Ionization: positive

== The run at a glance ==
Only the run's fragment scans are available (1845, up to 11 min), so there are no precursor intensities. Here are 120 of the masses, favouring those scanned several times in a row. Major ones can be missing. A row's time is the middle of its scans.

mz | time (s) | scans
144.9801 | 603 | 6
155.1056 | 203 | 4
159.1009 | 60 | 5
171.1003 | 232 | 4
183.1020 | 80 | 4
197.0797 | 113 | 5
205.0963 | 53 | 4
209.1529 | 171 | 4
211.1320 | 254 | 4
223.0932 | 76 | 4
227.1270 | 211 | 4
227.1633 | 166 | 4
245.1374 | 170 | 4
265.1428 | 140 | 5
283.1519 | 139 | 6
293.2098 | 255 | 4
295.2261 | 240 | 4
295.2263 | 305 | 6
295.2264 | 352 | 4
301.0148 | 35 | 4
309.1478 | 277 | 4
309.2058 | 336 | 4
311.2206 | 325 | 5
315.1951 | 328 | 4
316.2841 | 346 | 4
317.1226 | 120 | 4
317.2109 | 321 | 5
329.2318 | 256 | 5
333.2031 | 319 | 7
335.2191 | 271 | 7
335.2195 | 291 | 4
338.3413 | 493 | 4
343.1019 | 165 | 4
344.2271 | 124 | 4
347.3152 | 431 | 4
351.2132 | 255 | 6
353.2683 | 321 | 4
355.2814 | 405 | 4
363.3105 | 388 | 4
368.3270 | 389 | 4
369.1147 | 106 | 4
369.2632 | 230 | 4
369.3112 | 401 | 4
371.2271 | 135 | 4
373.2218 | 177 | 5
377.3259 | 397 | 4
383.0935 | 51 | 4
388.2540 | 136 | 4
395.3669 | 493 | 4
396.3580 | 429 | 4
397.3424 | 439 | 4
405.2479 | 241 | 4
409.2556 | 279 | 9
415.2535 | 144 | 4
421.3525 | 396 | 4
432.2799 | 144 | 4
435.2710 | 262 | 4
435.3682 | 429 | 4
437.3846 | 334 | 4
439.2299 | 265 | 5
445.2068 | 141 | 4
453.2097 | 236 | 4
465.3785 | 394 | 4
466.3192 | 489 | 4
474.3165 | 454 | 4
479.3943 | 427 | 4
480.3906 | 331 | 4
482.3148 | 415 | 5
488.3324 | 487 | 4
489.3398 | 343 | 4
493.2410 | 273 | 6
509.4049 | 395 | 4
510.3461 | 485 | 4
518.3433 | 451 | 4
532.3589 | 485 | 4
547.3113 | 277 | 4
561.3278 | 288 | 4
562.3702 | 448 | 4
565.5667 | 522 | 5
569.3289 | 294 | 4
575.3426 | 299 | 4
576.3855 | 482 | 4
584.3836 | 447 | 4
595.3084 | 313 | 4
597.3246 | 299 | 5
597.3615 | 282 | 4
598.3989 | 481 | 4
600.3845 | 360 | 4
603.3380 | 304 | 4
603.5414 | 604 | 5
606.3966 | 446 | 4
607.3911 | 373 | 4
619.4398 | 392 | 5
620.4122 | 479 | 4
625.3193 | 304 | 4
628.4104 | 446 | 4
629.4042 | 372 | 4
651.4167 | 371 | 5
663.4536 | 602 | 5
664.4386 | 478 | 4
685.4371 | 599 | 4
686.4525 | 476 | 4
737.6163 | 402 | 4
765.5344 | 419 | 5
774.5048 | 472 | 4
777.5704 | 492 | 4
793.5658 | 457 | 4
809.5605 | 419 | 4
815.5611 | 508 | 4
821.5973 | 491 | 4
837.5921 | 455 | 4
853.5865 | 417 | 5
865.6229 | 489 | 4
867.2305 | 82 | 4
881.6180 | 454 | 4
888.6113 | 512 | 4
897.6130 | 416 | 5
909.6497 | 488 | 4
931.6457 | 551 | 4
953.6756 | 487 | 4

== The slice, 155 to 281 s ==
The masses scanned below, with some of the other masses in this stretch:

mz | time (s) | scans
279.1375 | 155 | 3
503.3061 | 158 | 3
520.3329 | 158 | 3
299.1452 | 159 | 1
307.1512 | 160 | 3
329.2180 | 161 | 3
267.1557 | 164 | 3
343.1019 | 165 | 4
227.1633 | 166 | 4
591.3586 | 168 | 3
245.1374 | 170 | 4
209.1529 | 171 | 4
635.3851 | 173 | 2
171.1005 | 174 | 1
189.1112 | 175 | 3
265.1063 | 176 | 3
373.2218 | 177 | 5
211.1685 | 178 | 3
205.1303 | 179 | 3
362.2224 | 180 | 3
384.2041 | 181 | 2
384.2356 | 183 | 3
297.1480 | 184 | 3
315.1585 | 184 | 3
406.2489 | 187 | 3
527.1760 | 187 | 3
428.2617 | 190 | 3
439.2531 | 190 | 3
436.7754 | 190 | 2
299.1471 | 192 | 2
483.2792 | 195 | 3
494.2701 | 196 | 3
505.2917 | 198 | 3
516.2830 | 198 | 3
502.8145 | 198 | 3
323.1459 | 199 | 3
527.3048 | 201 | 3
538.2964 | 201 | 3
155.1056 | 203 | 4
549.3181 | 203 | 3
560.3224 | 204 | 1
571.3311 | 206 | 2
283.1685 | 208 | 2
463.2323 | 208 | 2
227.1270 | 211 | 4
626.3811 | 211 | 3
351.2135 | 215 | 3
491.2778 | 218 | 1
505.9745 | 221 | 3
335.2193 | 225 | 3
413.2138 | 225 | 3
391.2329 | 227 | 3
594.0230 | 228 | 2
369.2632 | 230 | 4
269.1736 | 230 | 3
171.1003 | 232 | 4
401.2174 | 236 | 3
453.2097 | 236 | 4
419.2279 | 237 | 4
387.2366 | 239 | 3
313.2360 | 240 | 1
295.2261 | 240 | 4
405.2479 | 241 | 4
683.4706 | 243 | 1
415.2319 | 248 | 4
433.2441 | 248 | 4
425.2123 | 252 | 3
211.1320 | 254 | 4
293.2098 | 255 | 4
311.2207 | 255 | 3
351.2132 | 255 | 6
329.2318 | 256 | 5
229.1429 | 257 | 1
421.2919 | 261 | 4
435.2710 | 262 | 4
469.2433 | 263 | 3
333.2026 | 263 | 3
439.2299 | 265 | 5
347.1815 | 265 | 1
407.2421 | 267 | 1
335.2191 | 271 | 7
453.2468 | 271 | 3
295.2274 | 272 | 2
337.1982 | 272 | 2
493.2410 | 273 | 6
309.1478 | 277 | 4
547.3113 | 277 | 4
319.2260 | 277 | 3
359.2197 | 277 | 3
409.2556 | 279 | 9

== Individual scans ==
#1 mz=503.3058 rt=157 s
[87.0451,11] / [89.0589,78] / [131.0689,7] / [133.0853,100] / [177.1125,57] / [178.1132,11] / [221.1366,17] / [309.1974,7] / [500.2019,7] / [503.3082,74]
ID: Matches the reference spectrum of undecaethylene glycol. Formula C22H46O12, ion [M+H]+, structure OCCOCCOCCOCCOCCOCCOCCOCCOCCOCCOCCO.
Peak formulas, by exact mass: 89.0589 C4H9O2+ from *CCOCCO | 131.0689 C6H11O3+ | 133.0853 C6H13O3+ from *CCOCCOCCO | 221.1366 C10H21O5+ from *CCOCCOCCOCCOCCO | 503.3082 C22H47O12+ (precursor)

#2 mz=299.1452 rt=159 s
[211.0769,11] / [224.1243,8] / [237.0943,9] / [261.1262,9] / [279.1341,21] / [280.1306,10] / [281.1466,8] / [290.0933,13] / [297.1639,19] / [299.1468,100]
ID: No annotation.

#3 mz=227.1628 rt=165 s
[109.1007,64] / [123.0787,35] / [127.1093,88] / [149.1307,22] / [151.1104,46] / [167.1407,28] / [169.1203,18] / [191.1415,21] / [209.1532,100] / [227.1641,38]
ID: Ion C13H23O3+, likely [M+H]+ of C13H22O3; structure open.
Peak formulas, by exact mass: 109.1007 C8H13+ (loss of C5H10O3) | 151.1104 C10H15O+ (loss of C3H8O2) | 191.1415 C13H19O+ (loss of 2 H2O) | 209.1532 C13H21O2+ (loss of H2O) | 227.1641 C13H23O3+ (precursor)

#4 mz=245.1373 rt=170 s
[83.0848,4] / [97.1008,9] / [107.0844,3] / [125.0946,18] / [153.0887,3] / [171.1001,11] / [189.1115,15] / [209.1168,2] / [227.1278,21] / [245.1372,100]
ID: The ion is C12H21O5+.
Peak formulas, by exact mass: 83.0848 C6H11+ (loss of C6H10O5) | 97.1008 C7H13+ (loss of C5H8O5) | 107.0844 C8H11+ (loss of C4H10O5) | 125.0946 C8H13O+ (loss of C4H8O4) | 171.1001 C9H15O3+ (loss of C3H6O2) | 189.1115 C9H17O4+ (loss of C3H4O) | 209.1168 C12H17O3+ (loss of 2 H2O) | 227.1278 C12H19O4+ (loss of H2O) | 245.1372 C12H21O5+ (precursor)

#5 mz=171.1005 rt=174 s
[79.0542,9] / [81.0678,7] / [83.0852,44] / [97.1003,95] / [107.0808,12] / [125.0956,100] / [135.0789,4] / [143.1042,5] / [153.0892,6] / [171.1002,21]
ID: The ion is C9H15O3+.
Peak formulas, by exact mass: 79.0542 C6H7+ (loss of C3H8O3) | 83.0852 C6H11+ (loss of C3H4O3) | 97.1003 C7H13+ (loss of C2H2O3) | 125.0956 C8H13O+ (loss of CH2O2) | 135.0789 C9H11O+ (loss of 2 H2O) | 171.1002 C9H15O3+ (precursor)
Chance of each structure for C9H14O3 [M+H]+: 3-butyl-3-methyloxolane-2,5-dione, CCCCC1(C)CC(=O)OC1=O (6%) | 4-butyloxane-2,6-dione, CCCCC1CC(=O)OC(=O)C1 (4%) | something else (90%)

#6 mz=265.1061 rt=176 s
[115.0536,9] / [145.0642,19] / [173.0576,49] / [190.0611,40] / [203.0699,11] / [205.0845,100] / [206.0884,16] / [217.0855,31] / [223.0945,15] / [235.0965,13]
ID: The ion is C14H17O5+.
Peak formulas, by exact mass: 115.0536 C9H7+ (loss of C5H10O5) | 145.0642 C10H9O+ (loss of C4H8O4) | 190.0611 C11H10O3+• | 203.0699 C12H11O3+ (loss of C2H6O2) | 205.0845 C12H13O3+ (loss of C2H4O2) | 217.0855 C13H13O3+ (loss of CH4O2) | 223.0945 C12H15O4+ (loss of C2H2O) | 235.0965 C13H15O4+ (loss of CH2O)

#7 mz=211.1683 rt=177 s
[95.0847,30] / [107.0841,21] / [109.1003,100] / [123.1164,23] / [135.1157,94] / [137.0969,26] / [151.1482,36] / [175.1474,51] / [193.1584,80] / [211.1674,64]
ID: The ion is C13H23O2+. Possibly formed in the source.
Peak formulas, by exact mass: 95.0847 C7H11+ (loss of C6H12O2) | 107.0841 C8H11+ (loss of C5H12O2) | 109.1003 C8H13+ (loss of C5H10O2) | 123.1164 C9H15+ (loss of C4H8O2) | 135.1157 C10H15+ (loss of C3H8O2) | 151.1482 C11H19+ (loss of C2H4O2) | 175.1474 C13H19+ (loss of 2 H2O) | 193.1584 C13H21O+ (loss of H2O) | 211.1674 C13H23O2+ (precursor)

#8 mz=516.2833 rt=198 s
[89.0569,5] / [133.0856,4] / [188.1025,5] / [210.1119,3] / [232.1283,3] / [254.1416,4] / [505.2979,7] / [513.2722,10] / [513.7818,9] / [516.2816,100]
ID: Tentative composition C22H46NO10S+. A better scan would help confirm this.

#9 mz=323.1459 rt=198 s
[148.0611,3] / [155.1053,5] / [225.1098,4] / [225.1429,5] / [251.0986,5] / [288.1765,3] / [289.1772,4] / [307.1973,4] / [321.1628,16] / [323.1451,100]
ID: By mass alone: 148.0611 C6H6N5+.

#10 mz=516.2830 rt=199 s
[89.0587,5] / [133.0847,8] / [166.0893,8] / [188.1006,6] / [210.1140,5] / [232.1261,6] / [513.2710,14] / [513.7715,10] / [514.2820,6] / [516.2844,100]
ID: Tentative composition C22H46NO10S+. A better scan would help confirm this.

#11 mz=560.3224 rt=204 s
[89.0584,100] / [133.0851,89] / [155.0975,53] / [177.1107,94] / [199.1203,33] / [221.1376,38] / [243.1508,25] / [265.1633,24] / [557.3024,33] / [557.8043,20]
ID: Not annotated.

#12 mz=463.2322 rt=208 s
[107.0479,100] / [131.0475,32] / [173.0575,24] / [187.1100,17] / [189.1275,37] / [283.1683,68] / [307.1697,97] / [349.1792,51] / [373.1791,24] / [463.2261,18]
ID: Ion C25H35O8+, likely [M+H]+ of C25H34O8; structure open.
Peak formulas, by exact mass: 107.0479 C7H7O+ | 187.1100 C13H15O+ | 189.1275 C13H17O+ | 283.1683 C19H23O2+ (loss of C6H12O6) | 349.1792 C23H25O3+ | 373.1791 C25H25O3+ | 463.2261 C25H35O8+ (precursor)
Chance of each structure for C25H34O8 [M+H]+: OCC1OC(OC(CCCCc2ccc(O)cc2)CCc2ccc(O)cc2)C(O)C(O)C1O (10%) | something else (90%)

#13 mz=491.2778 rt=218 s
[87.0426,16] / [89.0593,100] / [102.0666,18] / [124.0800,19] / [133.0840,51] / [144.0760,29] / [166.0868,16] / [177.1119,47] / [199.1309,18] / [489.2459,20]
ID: By mass alone: 144.0760 C5H10N3O2+, 89.0593 C4H9O2+.

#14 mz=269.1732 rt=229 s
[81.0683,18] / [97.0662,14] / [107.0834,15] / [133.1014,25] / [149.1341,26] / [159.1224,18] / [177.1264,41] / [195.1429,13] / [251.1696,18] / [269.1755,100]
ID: Unknown.

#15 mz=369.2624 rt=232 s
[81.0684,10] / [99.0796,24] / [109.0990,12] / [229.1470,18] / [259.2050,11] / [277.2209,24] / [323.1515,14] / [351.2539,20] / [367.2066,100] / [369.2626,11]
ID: Tentative composition C21H37O5+. A better scan would help confirm this.

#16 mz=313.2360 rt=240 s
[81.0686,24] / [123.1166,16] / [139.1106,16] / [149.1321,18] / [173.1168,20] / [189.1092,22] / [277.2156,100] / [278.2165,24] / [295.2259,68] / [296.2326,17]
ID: Tentative composition C18H33O4+.
Peak formulas, by exact mass: 81.0686 C6H9+ | 123.1166 C9H15+ (loss of C9H18O4) | 139.1106 C9H15O+ (loss of C9H18O3) | 149.1321 C11H17+ (loss of C7H16O4) | 173.1168 C9H17O3+ (loss of C9H16O) | 277.2156 C18H29O2+ (loss of 2 H2O) | 295.2259 C18H31O3+ (loss of H2O)

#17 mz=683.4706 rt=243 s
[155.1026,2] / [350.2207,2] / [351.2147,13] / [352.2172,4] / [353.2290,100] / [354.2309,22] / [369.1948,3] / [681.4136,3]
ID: Tentative composition C36H68NaO10+.
Peak formulas, by exact mass: 351.2147 C20H31O5+

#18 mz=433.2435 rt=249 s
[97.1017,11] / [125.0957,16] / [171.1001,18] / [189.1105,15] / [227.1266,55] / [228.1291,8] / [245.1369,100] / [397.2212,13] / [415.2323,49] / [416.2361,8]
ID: Tentative composition C21H37O9+.
Peak formulas, by exact mass: 97.1017 C7H13+ | 125.0957 C8H13O+ | 171.1001 C9H15O3+ | 189.1105 C9H17O4+ | 227.1266 C12H19O4+ | 245.1369 C12H21O5+ (loss of C9H16O4) | 397.2212 C21H33O7+ (loss of 2 H2O) | 415.2323 C21H35O8+ (loss of H2O)

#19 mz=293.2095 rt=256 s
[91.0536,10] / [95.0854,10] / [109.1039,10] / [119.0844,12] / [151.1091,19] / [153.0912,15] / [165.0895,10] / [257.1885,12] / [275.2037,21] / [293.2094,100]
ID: The ion is C18H29O3+. A better scan would help confirm this.

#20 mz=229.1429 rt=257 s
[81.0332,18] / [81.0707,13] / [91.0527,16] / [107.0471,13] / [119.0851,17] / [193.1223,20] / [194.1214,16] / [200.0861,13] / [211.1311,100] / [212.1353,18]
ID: The ion is C12H21O4+.
Peak formulas, by exact mass: 81.0332 C5H5O+ (loss of C7H16O3) | 119.0851 C9H11+ | 193.1223 C12H17O2+ (loss of 2 H2O) | 211.1311 C12H19O3+ (loss of H2O)

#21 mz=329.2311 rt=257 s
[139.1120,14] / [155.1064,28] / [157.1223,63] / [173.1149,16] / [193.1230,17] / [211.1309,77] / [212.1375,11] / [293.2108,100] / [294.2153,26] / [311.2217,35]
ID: Tentative composition C18H33O5+. Another ion of the same compound would help confirm this.
Peak formulas, by exact mass: 139.1120 C9H15O+ (loss of C9H18O4) | 155.1064 C9H15O2+ (loss of C9H18O3) | 157.1223 C9H17O2+ (loss of C9H16O3) | 293.2108 C18H29O3+ (loss of 2 H2O) | 311.2217 C18H31O4+ (loss of H2O)

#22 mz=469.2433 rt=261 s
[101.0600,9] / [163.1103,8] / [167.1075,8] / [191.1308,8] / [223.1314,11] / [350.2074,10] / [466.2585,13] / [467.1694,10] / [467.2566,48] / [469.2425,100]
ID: By mass alone: 101.0600 C5H9O2+.

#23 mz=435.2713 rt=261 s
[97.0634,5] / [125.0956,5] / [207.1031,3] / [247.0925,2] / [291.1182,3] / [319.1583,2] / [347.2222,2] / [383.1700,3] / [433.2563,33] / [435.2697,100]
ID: Tentative composition C23H40NaO6+.

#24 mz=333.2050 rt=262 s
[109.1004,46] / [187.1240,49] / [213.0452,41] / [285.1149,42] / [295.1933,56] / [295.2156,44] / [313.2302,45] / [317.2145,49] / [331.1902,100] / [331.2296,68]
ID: By mass alone: 109.1004 C8H13+.

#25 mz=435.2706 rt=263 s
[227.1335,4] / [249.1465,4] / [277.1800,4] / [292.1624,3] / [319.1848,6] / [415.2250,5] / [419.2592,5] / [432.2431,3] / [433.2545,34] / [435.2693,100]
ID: Tentative composition C23H40NaO6+. A better scan would help confirm this.

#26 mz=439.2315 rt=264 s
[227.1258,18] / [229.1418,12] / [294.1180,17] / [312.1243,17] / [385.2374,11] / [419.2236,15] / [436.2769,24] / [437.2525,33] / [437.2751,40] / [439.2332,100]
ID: Mass differences fit HF to 419.2236.

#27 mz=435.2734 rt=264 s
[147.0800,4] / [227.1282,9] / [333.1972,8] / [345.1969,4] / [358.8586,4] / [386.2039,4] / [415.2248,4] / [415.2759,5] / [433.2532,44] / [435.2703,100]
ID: Tentative composition C23H40NaO6+. A better scan would help confirm this.

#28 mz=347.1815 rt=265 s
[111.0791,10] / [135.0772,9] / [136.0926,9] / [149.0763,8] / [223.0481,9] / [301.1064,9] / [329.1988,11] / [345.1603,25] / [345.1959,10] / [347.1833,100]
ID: Not annotated.

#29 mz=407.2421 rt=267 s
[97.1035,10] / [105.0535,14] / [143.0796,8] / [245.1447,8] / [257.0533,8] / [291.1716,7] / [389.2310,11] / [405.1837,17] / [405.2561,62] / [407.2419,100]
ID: Mass differences fit H2O to 389.2310. By mass alone: 105.0535 C4H9O3+.

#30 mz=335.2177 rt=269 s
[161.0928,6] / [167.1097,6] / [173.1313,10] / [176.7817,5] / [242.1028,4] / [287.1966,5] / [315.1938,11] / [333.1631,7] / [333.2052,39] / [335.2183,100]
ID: Tentative composition C18H32NaO4+. A better scan would help confirm this.

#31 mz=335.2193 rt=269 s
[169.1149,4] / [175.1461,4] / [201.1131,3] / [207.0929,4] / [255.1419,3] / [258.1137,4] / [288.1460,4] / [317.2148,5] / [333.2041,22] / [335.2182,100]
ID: Tentative composition C18H32NaO4+. A better scan would help confirm this.

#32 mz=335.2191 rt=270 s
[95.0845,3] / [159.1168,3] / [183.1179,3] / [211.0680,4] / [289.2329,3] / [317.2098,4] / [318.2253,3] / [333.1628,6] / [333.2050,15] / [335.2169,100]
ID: Tentative composition C18H32NaO4+.

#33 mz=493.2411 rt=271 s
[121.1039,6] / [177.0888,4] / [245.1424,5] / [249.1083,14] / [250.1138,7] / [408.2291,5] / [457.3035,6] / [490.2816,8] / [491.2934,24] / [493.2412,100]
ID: Tentative composition C24H38NaO9+. Another ion of the same compound would help confirm this.

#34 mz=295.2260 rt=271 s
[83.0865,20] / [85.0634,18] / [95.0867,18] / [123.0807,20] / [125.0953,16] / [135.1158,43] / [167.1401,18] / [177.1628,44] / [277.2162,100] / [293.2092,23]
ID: The ion is C18H31O3+.

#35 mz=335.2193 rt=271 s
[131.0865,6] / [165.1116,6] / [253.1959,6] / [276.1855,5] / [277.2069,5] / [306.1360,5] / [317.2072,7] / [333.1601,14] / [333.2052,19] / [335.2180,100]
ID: Tentative composition C18H32NaO4+.

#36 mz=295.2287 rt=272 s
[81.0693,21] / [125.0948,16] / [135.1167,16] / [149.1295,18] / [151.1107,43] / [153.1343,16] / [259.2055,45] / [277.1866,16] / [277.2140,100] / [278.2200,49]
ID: Mass differences fit 2 H2O to 259.2055. By mass alone: 81.0693 C6H9+.

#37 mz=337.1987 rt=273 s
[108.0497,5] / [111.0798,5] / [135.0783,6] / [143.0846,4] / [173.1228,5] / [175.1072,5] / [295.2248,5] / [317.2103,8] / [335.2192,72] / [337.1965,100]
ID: By mass alone: 143.0846 C11H11+, 111.0798 C7H11O+.

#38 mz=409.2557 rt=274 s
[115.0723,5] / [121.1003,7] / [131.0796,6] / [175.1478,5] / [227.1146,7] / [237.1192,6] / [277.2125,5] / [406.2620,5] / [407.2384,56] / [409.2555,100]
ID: By mass alone: 121.1003 C9H13+.

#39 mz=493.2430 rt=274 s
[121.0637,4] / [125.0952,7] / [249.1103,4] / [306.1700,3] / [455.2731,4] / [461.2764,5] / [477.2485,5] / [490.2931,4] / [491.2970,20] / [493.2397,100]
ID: Unassigned.

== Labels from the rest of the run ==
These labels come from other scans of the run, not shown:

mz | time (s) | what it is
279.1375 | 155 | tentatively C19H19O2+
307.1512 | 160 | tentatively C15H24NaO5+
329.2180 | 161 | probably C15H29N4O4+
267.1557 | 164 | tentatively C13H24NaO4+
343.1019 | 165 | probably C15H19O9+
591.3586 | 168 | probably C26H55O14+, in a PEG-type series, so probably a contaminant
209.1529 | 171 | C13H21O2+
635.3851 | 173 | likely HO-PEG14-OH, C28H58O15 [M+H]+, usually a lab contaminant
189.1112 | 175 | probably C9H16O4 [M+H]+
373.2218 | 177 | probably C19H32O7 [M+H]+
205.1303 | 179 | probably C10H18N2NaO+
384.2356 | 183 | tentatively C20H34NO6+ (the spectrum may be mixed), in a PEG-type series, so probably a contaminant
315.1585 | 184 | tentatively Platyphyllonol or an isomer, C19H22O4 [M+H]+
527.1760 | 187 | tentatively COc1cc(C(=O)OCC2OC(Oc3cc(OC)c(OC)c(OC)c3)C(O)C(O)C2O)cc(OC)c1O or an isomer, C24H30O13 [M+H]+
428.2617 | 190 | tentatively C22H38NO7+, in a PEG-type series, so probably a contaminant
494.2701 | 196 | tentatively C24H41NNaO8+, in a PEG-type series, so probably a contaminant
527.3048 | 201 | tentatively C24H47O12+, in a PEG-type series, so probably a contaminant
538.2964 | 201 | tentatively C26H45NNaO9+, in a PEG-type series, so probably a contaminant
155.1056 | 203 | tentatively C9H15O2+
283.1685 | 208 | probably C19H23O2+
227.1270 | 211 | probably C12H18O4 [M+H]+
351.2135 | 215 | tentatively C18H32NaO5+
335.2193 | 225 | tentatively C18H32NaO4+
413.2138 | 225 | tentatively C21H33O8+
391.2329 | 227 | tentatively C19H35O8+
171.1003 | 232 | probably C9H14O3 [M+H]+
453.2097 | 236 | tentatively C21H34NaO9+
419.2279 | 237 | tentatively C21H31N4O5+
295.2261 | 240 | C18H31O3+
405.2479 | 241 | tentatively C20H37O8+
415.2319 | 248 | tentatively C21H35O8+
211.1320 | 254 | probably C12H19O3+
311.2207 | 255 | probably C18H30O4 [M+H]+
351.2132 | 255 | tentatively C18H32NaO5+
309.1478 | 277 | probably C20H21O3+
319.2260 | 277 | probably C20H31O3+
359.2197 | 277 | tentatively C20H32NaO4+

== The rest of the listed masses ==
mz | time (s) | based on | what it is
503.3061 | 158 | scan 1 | putatively undecaethylene glycol, C22H46O12 [M+H]+, usually a lab contaminant
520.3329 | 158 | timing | probably [M+NH4]+ of the molecule that gives 503.3061 (putatively undecaethylene glycol), usually a lab contaminant
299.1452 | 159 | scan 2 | no label
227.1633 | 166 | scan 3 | probably C13H22O3 [M+H]+
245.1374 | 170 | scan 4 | C12H21O5+
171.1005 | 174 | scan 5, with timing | probably [M+H-H2O]+ of the molecule that gives 189.1112 (C9H16O4)
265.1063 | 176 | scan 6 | C14H17O5+
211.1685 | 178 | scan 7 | C13H23O2+
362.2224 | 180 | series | probably a PEG-type polymer or detergent, one of a series 44.026 Da apart in neutral mass
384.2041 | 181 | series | probably a PEG-type polymer or detergent, one of a series 44.026 Da apart in neutral mass
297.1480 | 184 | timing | probably [M+H-H2O]+ of the molecule that gives 315.1585 (tentatively Platyphyllonol or an isomer)
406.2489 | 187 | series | probably a PEG-type polymer or detergent, one of a series 44.026 Da apart in neutral mass
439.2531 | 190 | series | probably a PEG-type polymer or detergent, one of a series 44.026 Da apart in neutral mass
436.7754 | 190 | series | probably a PEG-type polymer or detergent, one of a series 44.026 Da apart in neutral mass
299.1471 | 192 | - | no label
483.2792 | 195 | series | probably a PEG-type polymer or detergent, one of a series 44.026 Da apart in neutral mass
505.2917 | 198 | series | probably a PEG-type polymer or detergent, one of a series 44.026 Da apart in neutral mass
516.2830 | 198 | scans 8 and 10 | tentatively C22H46NO10S+, in a PEG-type series, so probably a contaminant
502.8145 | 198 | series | probably a PEG-type polymer or detergent, one of a series 44.026 Da apart in neutral mass
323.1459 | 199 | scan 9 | no label
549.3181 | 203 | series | probably a PEG-type polymer or detergent, one of a series 44.026 Da apart in neutral mass
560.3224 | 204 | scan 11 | no label
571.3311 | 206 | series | probably a PEG-type polymer or detergent, one of a series 44.026 Da apart in neutral mass
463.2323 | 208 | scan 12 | probably C25H34O8 [M+H]+
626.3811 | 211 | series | probably a PEG-type polymer or detergent, one of a series 44.026 Da apart in neutral mass
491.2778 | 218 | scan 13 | no label
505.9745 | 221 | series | probably a PEG-type polymer or detergent, one of a series 44.026 Da apart in neutral mass
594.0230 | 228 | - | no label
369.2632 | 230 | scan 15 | tentatively C21H37O5+
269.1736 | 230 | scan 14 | no label
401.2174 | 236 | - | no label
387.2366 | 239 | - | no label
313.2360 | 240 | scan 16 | tentatively C18H33O4+
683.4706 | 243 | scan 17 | tentatively C36H68NaO10+
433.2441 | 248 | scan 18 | tentatively C21H37O9+
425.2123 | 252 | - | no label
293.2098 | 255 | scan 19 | probably C18H29O3+
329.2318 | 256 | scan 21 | tentatively C18H33O5+
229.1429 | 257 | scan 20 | C12H21O4+
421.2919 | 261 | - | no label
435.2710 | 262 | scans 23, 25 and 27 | tentatively C23H40NaO6+
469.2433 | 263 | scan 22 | no label
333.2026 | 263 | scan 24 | no label
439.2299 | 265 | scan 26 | no label
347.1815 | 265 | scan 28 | no label
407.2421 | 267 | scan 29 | no label
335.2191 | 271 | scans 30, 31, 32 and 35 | tentatively C18H32NaO4+
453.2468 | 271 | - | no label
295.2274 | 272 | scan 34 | probably C18H31O3+
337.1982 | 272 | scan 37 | no label
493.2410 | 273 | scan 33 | tentatively C24H38NaO9+
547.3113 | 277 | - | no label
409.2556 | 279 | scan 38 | no label

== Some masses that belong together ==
- At 158 s, 2 masses probably come from one molecule, putatively undecaethylene glycol (C22H46O12), usually a lab contaminant: 503.3061 [M+H]+ and 520.3329 [M+NH4]+.
- At 175 s, 2 masses probably come from one molecule, C9H16O4: 189.1112 [M+H]+ and 171.1005 [M+H-H2O]+.
- At 184 s, 2 masses probably come from one molecule, tentatively Platyphyllonol or an isomer (C19H22O4): 315.1585 [M+H]+ and 297.1480 [M+H-H2O]+.